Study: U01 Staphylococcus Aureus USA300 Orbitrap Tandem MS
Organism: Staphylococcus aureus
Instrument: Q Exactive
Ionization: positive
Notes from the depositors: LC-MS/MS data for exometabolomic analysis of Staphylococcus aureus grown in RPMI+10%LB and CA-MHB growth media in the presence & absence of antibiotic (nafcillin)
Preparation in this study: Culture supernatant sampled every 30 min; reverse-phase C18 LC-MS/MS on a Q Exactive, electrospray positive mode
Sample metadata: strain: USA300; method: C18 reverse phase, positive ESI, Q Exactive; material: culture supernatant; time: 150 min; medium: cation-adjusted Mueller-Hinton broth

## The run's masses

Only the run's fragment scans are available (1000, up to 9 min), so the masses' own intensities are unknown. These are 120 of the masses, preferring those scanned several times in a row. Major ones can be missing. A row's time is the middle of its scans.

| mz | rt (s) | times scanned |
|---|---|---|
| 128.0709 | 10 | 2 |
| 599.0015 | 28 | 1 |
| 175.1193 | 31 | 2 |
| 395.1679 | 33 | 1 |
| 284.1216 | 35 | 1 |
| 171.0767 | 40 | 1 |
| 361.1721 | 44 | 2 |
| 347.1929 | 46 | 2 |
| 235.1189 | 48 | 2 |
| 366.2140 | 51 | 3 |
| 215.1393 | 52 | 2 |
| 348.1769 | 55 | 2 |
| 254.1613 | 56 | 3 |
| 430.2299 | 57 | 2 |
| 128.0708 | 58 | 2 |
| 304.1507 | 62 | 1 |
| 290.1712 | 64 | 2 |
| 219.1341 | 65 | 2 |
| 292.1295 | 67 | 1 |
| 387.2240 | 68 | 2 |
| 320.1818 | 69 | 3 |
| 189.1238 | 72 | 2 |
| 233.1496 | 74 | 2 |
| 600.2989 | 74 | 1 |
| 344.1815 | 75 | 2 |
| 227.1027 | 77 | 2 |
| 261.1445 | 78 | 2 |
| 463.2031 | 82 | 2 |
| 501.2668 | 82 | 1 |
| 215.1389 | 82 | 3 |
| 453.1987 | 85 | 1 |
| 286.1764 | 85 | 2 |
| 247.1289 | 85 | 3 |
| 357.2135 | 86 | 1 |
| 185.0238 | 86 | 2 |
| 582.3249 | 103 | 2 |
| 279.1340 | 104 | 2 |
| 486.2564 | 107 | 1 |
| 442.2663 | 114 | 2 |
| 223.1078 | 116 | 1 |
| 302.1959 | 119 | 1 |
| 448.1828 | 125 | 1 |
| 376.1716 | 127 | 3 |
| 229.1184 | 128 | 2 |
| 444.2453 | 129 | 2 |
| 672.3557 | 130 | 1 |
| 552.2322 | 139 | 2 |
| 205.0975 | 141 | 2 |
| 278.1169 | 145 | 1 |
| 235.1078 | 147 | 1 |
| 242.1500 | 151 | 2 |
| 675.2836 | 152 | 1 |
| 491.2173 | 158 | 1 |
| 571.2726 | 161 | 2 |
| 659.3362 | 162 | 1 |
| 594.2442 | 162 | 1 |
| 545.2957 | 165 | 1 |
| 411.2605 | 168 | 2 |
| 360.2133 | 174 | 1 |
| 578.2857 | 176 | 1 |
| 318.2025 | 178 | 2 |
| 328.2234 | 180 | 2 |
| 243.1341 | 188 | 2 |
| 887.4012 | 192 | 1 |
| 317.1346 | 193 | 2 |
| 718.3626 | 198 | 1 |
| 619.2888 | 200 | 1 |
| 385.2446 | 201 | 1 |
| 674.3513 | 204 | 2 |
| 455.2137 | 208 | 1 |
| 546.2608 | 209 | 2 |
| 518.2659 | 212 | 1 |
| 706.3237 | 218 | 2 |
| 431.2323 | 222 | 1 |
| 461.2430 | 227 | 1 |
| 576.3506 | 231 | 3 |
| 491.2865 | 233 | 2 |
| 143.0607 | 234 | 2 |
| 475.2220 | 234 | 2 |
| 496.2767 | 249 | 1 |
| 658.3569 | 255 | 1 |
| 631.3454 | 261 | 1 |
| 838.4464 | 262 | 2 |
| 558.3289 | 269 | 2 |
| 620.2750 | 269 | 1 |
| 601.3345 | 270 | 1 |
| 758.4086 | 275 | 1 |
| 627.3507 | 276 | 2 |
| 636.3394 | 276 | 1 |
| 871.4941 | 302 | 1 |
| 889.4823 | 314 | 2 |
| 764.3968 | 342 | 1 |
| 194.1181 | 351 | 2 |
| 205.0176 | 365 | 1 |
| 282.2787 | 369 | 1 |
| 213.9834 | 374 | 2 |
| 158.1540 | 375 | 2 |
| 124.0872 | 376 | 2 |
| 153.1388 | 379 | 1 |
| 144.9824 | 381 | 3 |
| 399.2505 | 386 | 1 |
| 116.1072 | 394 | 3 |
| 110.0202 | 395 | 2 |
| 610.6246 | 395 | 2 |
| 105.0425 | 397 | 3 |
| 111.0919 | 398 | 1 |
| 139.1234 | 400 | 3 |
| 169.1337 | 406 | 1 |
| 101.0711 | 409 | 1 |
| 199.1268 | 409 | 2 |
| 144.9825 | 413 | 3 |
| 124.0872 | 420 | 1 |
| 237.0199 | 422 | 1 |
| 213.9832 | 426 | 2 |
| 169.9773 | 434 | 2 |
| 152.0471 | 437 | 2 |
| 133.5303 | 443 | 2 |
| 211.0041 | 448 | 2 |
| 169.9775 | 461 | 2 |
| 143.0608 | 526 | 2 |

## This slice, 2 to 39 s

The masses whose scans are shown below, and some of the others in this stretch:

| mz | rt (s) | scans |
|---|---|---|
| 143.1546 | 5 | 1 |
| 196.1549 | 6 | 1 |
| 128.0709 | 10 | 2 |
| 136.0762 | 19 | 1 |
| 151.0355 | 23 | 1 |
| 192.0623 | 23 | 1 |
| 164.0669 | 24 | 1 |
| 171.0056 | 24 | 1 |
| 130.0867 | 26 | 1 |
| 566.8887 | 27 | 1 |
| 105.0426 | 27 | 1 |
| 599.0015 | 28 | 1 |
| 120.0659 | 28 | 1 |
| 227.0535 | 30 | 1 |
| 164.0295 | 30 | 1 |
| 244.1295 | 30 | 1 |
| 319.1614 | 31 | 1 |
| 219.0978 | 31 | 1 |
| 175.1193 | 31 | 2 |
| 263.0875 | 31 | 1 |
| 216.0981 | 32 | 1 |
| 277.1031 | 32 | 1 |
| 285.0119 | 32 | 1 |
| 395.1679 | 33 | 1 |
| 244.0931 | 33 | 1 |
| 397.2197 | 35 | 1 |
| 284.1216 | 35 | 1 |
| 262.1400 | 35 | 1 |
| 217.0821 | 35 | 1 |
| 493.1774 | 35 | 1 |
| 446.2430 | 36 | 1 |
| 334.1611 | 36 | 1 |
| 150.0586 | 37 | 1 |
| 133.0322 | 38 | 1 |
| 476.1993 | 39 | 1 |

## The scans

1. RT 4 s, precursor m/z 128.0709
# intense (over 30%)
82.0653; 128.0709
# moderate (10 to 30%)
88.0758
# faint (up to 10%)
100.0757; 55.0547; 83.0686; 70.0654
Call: Likely formula C6H9NO2 ([M+H]+, ion C6H10NO2+). Likely class: Carboxylic acids and derivatives.
Fragment ions: 55.0547: C4H7+ (loss of C2H3NO2); 70.0654: C4H8N+ (loss of C2H2O2); 82.0653: C5H8N+ (loss of CH2O2); 100.0757: C5H10NO+ (loss of CO); 128.0709: precursor
Structure candidates for C6H9NO2 [M+H]+, most likely first: 2,3,4,5-tetrahydropyridine-2-carboxylic acid, O=C(O)C1CCCC=N1 (0.07); 4-methyl-2,3-dihydro-1H-pyrrole-2-carboxylic acid, CC1=CNC(C(=O)O)C1 (0.06); something else (0.87)

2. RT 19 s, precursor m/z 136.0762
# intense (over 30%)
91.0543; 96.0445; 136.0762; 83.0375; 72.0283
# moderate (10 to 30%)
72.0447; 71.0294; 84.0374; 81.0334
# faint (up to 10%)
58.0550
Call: Ion formula C8H10NO+; adduct and structure open.
Fragment ions: 72.0447: C3H6NO+ (loss of C5H4); 81.0334: C5H5O+ (loss of C3H5N); 91.0543: C7H7+ (loss of CH3NO); 96.0445: C5H6NO+ (loss of C3H4); 136.0762: precursor

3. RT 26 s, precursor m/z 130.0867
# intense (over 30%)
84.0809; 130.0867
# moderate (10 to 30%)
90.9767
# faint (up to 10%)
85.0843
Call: Likely formula C6H11NO2 ([M+H]+, ion C6H12NO2+). Likely class: Carboxylic acids and derivatives.
Fragment ions: 84.0809: C5H10N+ (loss of CH2O2); 130.0867: precursor
Structure candidates for C6H11NO2 [M+H]+, most likely first: Pipecolic acid, O=C(O)C1CCCCN1 (0.11); something else (0.89)

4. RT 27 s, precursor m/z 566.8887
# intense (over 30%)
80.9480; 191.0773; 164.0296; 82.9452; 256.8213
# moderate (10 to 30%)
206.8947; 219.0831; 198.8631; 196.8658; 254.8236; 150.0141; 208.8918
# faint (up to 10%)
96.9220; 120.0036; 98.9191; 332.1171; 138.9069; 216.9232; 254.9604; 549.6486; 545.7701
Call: Likely salt cluster ion.

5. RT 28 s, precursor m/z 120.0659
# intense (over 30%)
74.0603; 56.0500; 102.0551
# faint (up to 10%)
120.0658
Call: Likely formula C4H9NO3 ([M+H]+, ion C4H10NO3+). Likely class: Carboxylic acids and derivatives.
Fragment ions: 56.0500: C3H6N+ (loss of CH2O2 + H2O); 74.0603: C3H8NO+ (loss of CH2O2); 102.0551: C4H8NO2+ (loss of H2O); 120.0658: precursor
Structure candidates for C4H9NO3 [M+H]+, most likely first: threonine, CC(O)C(N)C(=O)O (0.16); something else (0.84)

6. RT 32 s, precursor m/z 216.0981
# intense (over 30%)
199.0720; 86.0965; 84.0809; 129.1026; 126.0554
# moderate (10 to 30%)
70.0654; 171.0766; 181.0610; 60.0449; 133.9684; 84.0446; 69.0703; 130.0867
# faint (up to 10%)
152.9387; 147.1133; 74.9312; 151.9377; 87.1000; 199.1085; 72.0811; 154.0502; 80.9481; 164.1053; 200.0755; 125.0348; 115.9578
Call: Ion formula C8H14N3O4+; adduct and structure open.
Fragment ions: 60.0449: C2H6NO+; 69.0703: C5H9+; 70.0654: C4H8N+; 72.0811: C4H10N+; 84.0446: C4H6NO+; 84.0809: C5H10N+; 86.0965: C5H12N+; 125.0348: C5H5N2O2+ (loss of C3H9NO2); 126.0554: C6H8NO2+ (loss of C2H6N2O2); 129.1026: C6H13N2O+ (loss of C2HNO3); 130.0867: C6H12NO2+ (loss of C2H2N2O2); 154.0502: C7H8NO3+ (loss of CH6N2O); 171.0766: C7H11N2O3+ (loss of CH3NO); 181.0610: C8H9N2O3+ (loss of H2O + NH3); 199.0720: C8H11N2O4+ (loss of NH3)

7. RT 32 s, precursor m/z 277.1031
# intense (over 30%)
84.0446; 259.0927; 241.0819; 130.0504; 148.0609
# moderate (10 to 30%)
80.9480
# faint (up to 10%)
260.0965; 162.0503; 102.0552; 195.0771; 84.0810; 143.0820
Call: Likely formula C10H16N2O7 ([M+H]+, ion C10H17N2O7+). Likely class: Carboxylic acids and derivatives.
Fragment ions: 84.0446: C4H6NO+; 84.0810: C5H10N+; 102.0552: C4H8NO2+; 130.0504: C5H8NO3+; 143.0820: C6H11N2O2+; 148.0609: C5H10NO4+; 195.0771: C9H11N2O3+; 241.0819: C10H13N2O5+ (loss of 2 H2O); 259.0927: C10H15N2O6+ (loss of H2O)
Structure candidates for C10H16N2O7 [M+H]+, most likely first: Glu-glu, NC(CCC(=O)O)C(=O)NC(CCC(=O)O)C(=O)O (0.19); .gamma.-Glutamyl-L-glutamic Acid, NC(CCC(=O)NC(CCC(=O)O)C(=O)O)C(=O)O (0.04); something else (0.77)

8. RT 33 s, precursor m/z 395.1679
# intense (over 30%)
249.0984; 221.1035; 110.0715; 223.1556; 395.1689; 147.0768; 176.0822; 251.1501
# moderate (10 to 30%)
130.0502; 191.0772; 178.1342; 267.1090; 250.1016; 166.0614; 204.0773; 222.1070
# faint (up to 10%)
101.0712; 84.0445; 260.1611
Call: Likely formula C16H22N6O6 ([M+H]+, ion C16H23N6O6+). Likely class: Polypeptides.
Fragment ions: 84.0445: C4H6NO+; 101.0712: C4H9N2O+; 110.0715: C5H8N3+; 130.0502: C5H8NO3+; 147.0768: C5H11N2O3+; 166.0614: C7H8N3O2+; 176.0822: C9H10N3O+; 178.1342: C10H16N3+; 191.0772: C5H11N4O4+; 204.0773: C10H10N3O2+; 221.1035: C10H13N4O2+; 223.1556: C11H19N4O+; 249.0984: C11H13N4O3+; 267.1090: C11H15N4O4+; 395.1689: precursor
Structure candidates for C16H22N6O6 [M+H]+, most likely first: NC(=O)CCC(NC(=O)C(Cc1cnc[nH]1)NC(=O)C1CCC(=O)N1)C(=O)O (in silico) (0.21); something else (0.79)

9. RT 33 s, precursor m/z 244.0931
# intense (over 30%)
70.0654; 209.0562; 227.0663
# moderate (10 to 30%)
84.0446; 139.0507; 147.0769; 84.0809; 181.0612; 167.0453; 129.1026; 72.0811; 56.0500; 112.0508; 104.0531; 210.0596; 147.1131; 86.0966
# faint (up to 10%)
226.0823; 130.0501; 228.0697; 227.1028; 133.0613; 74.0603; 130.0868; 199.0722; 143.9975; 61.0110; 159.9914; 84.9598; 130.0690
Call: Best ion formula, uncertain: C9H14N3O5+.
Fragment ions: 56.0500: C3H6N+; 70.0654: C4H8N+; 72.0811: C4H10N+; 74.0603: C3H8NO+; 84.0446: C4H6NO+; 84.0809: C5H10N+; 86.0966: C5H12N+; 112.0508: C4H6N3O+; 129.1026: C6H13N2O+; 130.0501: C5H8NO3+; 130.0868: C6H12NO2+; 133.0613: C4H9N2O3+; 139.0507: C6H7N2O2+; 147.0769: C5H11N2O3+ (loss of C4H3NO2); 167.0453: C7H7N2O3+ (loss of C2H7NO2); 181.0612: C8H9N2O3+ (loss of CH5NO2); 199.0722: C8H11N2O4+ (loss of CH3NO); 209.0562: C9H9N2O4+ (loss of H2O + NH3); 226.0823: C9H12N3O4+ (loss of H2O); 227.0663: C9H11N2O5+ (loss of NH3)

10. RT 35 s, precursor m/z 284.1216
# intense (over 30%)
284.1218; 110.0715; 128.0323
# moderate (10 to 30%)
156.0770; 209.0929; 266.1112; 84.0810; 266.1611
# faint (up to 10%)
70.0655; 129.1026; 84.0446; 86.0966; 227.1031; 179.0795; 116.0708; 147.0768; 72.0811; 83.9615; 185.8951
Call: Likely formula C10H19N3O5 ([M+Na]+, ion C10H19N3NaO5+). This ion alone may not settle the call.
Fragment ions: 70.0655: C4H8N+; 72.0811: C4H10N+; 84.0446: C4H6NO+; 84.0810: C5H10N+; 86.0966: C5H12N+; 110.0715: C5H8N3+; 116.0708: C5H10NO2+; 128.0323: C3H7NNaO3+; 129.1026: C6H13N2O+; 147.0768: C5H11N2O3+; 156.0770: C6H10N3O2+; 179.0795: C7H12N2NaO2+; 209.0929: C10H13N2O3+; 227.1031: C10H15N2O4+; 266.1112: C10H17N3NaO4+ (loss of H2O); 284.1218: precursor

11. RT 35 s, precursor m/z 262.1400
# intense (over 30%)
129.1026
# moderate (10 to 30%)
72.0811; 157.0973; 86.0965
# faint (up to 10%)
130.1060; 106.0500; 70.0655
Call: Appears at about the same time as scan 10, and the two masses fit one molecule, C10H19N3O5, as [M+Na]+ there and [M+H]+ here. That would make the ion C10H20N3O5+.
Fragment ions: 70.0655: C4H8N+; 72.0811: C4H10N+; 86.0965: C5H12N+; 106.0500: C3H8NO3+; 129.1026: C6H13N2O+; 157.0973: C7H13N2O2+

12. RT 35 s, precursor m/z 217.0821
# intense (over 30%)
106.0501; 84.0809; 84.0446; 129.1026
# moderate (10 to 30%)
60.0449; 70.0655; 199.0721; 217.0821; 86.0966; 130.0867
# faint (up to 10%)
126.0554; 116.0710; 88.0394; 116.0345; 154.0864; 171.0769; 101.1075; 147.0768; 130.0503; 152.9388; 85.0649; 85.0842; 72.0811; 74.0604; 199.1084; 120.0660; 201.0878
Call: Ion formula C8H13N2O5+; adduct and structure open. Likely class: Carboxylic acids and derivatives.
Fragment ions: 60.0449: C2H6NO+; 70.0655: C4H8N+; 72.0811: C4H10N+; 74.0604: C3H8NO+; 84.0446: C4H6NO+; 84.0809: C5H10N+; 85.0649: C5H9O+; 86.0966: C5H12N+; 88.0394: C3H6NO2+; 101.1075: C5H13N2+; 106.0501: C3H8NO3+; 116.0345: C4H6NO3+; 116.0710: C5H10NO2+; 120.0660: C4H10NO3+ (loss of C4H3NO2); 126.0554: C6H8NO2+ (loss of C2H5NO3); 129.1026: C6H13N2O+ (loss of C2O4); 130.0503: C5H8NO3+ (loss of C3H5NO2); 130.0867: C6H12NO2+ (loss of C2HNO3); 147.0768: C5H11N2O3+ (loss of C3H2O2); 171.0769: C7H11N2O3+ (loss of CH2O2); 199.0721: C8H11N2O4+ (loss of H2O); 217.0821: precursor

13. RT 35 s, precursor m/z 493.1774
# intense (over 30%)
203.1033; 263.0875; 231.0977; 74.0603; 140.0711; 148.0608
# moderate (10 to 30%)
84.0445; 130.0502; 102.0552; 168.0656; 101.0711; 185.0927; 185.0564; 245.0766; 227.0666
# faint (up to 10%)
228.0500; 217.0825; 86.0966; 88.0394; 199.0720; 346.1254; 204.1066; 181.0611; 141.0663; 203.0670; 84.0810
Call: Likely formula C18H28N4O12 ([M+H]+, ion C18H29N4O12+). Likely class: Polypeptides.
Fragment ions: 74.0603: C3H8NO+; 84.0445: C4H6NO+; 84.0810: C5H10N+; 86.0966: C5H12N+; 88.0394: C3H6NO2+; 101.0711: C4H9N2O+; 102.0552: C4H8NO2+; 130.0502: C5H8NO3+; 140.0711: C7H10NO2+; 141.0663: C6H9N2O2+; 148.0608: C5H10NO4+; 168.0656: C8H10NO3+; 181.0611: C8H9N2O3+; 185.0564: C7H9N2O4+; 185.0927: C8H13N2O3+; 199.0720: C8H11N2O4+; 203.0670: C7H11N2O5+; 203.1033: C8H15N2O4+; 217.0825: C8H13N2O5+; 227.0666: C9H11N2O5+; 228.0500: C9H10NO6+; 231.0977: C9H15N2O5+; 245.0766: C9H13N2O6+; 263.0875: C9H15N2O7+; 346.1254: C13H20N3O8+
Structure candidates for C18H28N4O12 [M+H]+, most likely first: CC(O)C(N)C(=O)NC(CCC(=O)O)C(=O)NC(CC(=O)O)C(=O)NC(CCC(=O)O)C(=O)O (in silico) (0.18); something else (0.82)

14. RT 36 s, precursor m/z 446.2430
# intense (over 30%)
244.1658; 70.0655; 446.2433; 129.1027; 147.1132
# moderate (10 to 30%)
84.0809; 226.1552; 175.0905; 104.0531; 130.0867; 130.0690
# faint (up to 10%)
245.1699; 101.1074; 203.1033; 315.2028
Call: Likely formula C19H35N5O5S ([M+H]+, ion C19H36N5O5S+). Likely class: Polypeptides.
Fragment ions: 70.0655: C4H8N+; 84.0809: C5H10N+; 101.1074: C5H13N2+; 104.0531: C4H10NS+; 129.1027: C6H13N2O+; 130.0690: C6H12NS+; 130.0867: C6H12NO2+; 147.1132: C6H15N2O2+; 175.0905: C7H15N2OS+; 203.1033: C8H15N2O4+; 226.1552: C11H20N3O2+; 244.1658: C11H22N3O3+; 315.2028: C14H27N4O4+; 446.2433: precursor
Structure candidates for C19H35N5O5S [M+H]+, most likely first: CSCCC(N)C(=O)NC(C)C(=O)N1CCCC1C(=O)NC(CCCCN)C(=O)O (in silico) (0.23); something else (0.77)

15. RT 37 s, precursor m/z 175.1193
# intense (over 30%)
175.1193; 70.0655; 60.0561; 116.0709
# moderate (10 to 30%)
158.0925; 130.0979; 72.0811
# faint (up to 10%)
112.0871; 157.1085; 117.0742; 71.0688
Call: Putatively Arginine (C6H14N4O2, [M+H]+): N=C(N)NCCCC(N)C(=O)O No standard was run, so an isomer is possible. (Carboxylic acids and derivatives).
Fragment ions: 70.0655: C4H8N+; 72.0811: C4H10N+; 112.0871: C5H10N3+ (loss of CH5NO2); 116.0709: C5H10NO2+ (*CCCC(N)C(=O)O); 130.0979: C5H12N3O+ (loss of CH3NO); 157.1085: C6H13N4O+ (loss of H2O); 158.0925: C6H12N3O2+ (loss of NH3); 175.1193: precursor

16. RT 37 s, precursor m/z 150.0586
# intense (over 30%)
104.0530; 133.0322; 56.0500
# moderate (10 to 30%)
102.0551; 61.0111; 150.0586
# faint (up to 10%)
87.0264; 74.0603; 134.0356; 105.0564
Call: Level 2: Methionine | C5H11NO2S | [M+H]+ | CSCCC(N)C(=O)O. Belongs to Carboxylic acids and derivatives.
Fragment ions: 56.0500: C3H6N+ (loss of C2H6O2S); 61.0111: C2H5S+ (loss of C3H7NO2); 74.0603: C3H8NO+ (loss of C2H4OS); 87.0264: C4H7S+ (loss of CH5NO2); 102.0551: C4H8NO2+ (loss of CH4S); 104.0530: C4H10NS+ (loss of CH2O2); 133.0322: C5H9O2S+ (loss of NH3); 150.0586: precursor

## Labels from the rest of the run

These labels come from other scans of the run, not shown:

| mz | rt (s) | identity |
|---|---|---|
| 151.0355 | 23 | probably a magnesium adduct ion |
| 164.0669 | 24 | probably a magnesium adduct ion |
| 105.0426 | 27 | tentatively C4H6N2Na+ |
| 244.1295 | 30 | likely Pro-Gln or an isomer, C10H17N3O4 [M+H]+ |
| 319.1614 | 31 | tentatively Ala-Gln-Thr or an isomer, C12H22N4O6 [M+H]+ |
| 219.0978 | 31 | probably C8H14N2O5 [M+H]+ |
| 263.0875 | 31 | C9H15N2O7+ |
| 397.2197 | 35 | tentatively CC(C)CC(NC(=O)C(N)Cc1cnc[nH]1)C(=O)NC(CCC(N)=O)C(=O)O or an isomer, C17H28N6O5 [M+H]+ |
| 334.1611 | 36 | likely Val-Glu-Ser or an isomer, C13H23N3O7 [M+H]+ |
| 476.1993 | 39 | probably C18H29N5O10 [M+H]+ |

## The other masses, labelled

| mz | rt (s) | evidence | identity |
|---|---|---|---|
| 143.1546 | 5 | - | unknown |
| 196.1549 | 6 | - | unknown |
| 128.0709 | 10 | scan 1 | probably C6H9NO2 [M+H]+ |
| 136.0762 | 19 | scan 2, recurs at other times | C8H10NO+ (perhaps background, or a peak's tail) |
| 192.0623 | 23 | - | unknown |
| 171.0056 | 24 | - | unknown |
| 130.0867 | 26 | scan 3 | probably C6H11NO2 [M+H]+ |
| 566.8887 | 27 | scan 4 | probably a salt cluster ion |
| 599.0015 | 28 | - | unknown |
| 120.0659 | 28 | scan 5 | probably C4H9NO3 [M+H]+ |
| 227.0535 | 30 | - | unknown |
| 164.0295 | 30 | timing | probably [M+2Na-H]+ of the molecule that gives 120.0659 (C4H9NO3) |
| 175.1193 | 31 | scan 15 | putatively Arginine, C6H14N4O2 [M+H]+ |
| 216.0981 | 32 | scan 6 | C8H14N3O4+ |
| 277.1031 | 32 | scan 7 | probably C10H16N2O7 [M+H]+ |
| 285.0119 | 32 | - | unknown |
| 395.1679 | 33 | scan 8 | probably C16H22N6O6 [M+H]+ |
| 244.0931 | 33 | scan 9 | tentatively C9H14N3O5+ |
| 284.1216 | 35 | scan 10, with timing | probably [M+Na]+ of the molecule that gives 262.1400 (C10H19N3O5) |
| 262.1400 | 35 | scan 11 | probably C10H19N3O5 [M+H]+ |
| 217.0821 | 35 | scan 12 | C8H13N2O5+ |
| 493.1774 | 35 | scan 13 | probably C18H28N4O12 [M+H]+ |
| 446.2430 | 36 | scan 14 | probably C19H35N5O5S [M+H]+ |
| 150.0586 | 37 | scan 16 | putatively Methionine, C5H11NO2S [M+H]+ |
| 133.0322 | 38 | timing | probably [M+H-NH3]+ of the molecule that gives 150.0586 (putatively Methionine) |

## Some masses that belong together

- At 28 s, 2 masses probably come from one molecule, C4H9NO3: 120.0659 [M+H]+ and 164.0295 [M+2Na-H]+.
- At 35 s, 2 masses probably come from one molecule, C10H19N3O5: 262.1400 [M+H]+ and 284.1216 [M+Na]+.
- At 37 s, 2 masses probably come from one molecule, putatively Methionine (C5H11NO2S): 150.0586 [M+H]+ and 133.0322 [M+H-NH3]+.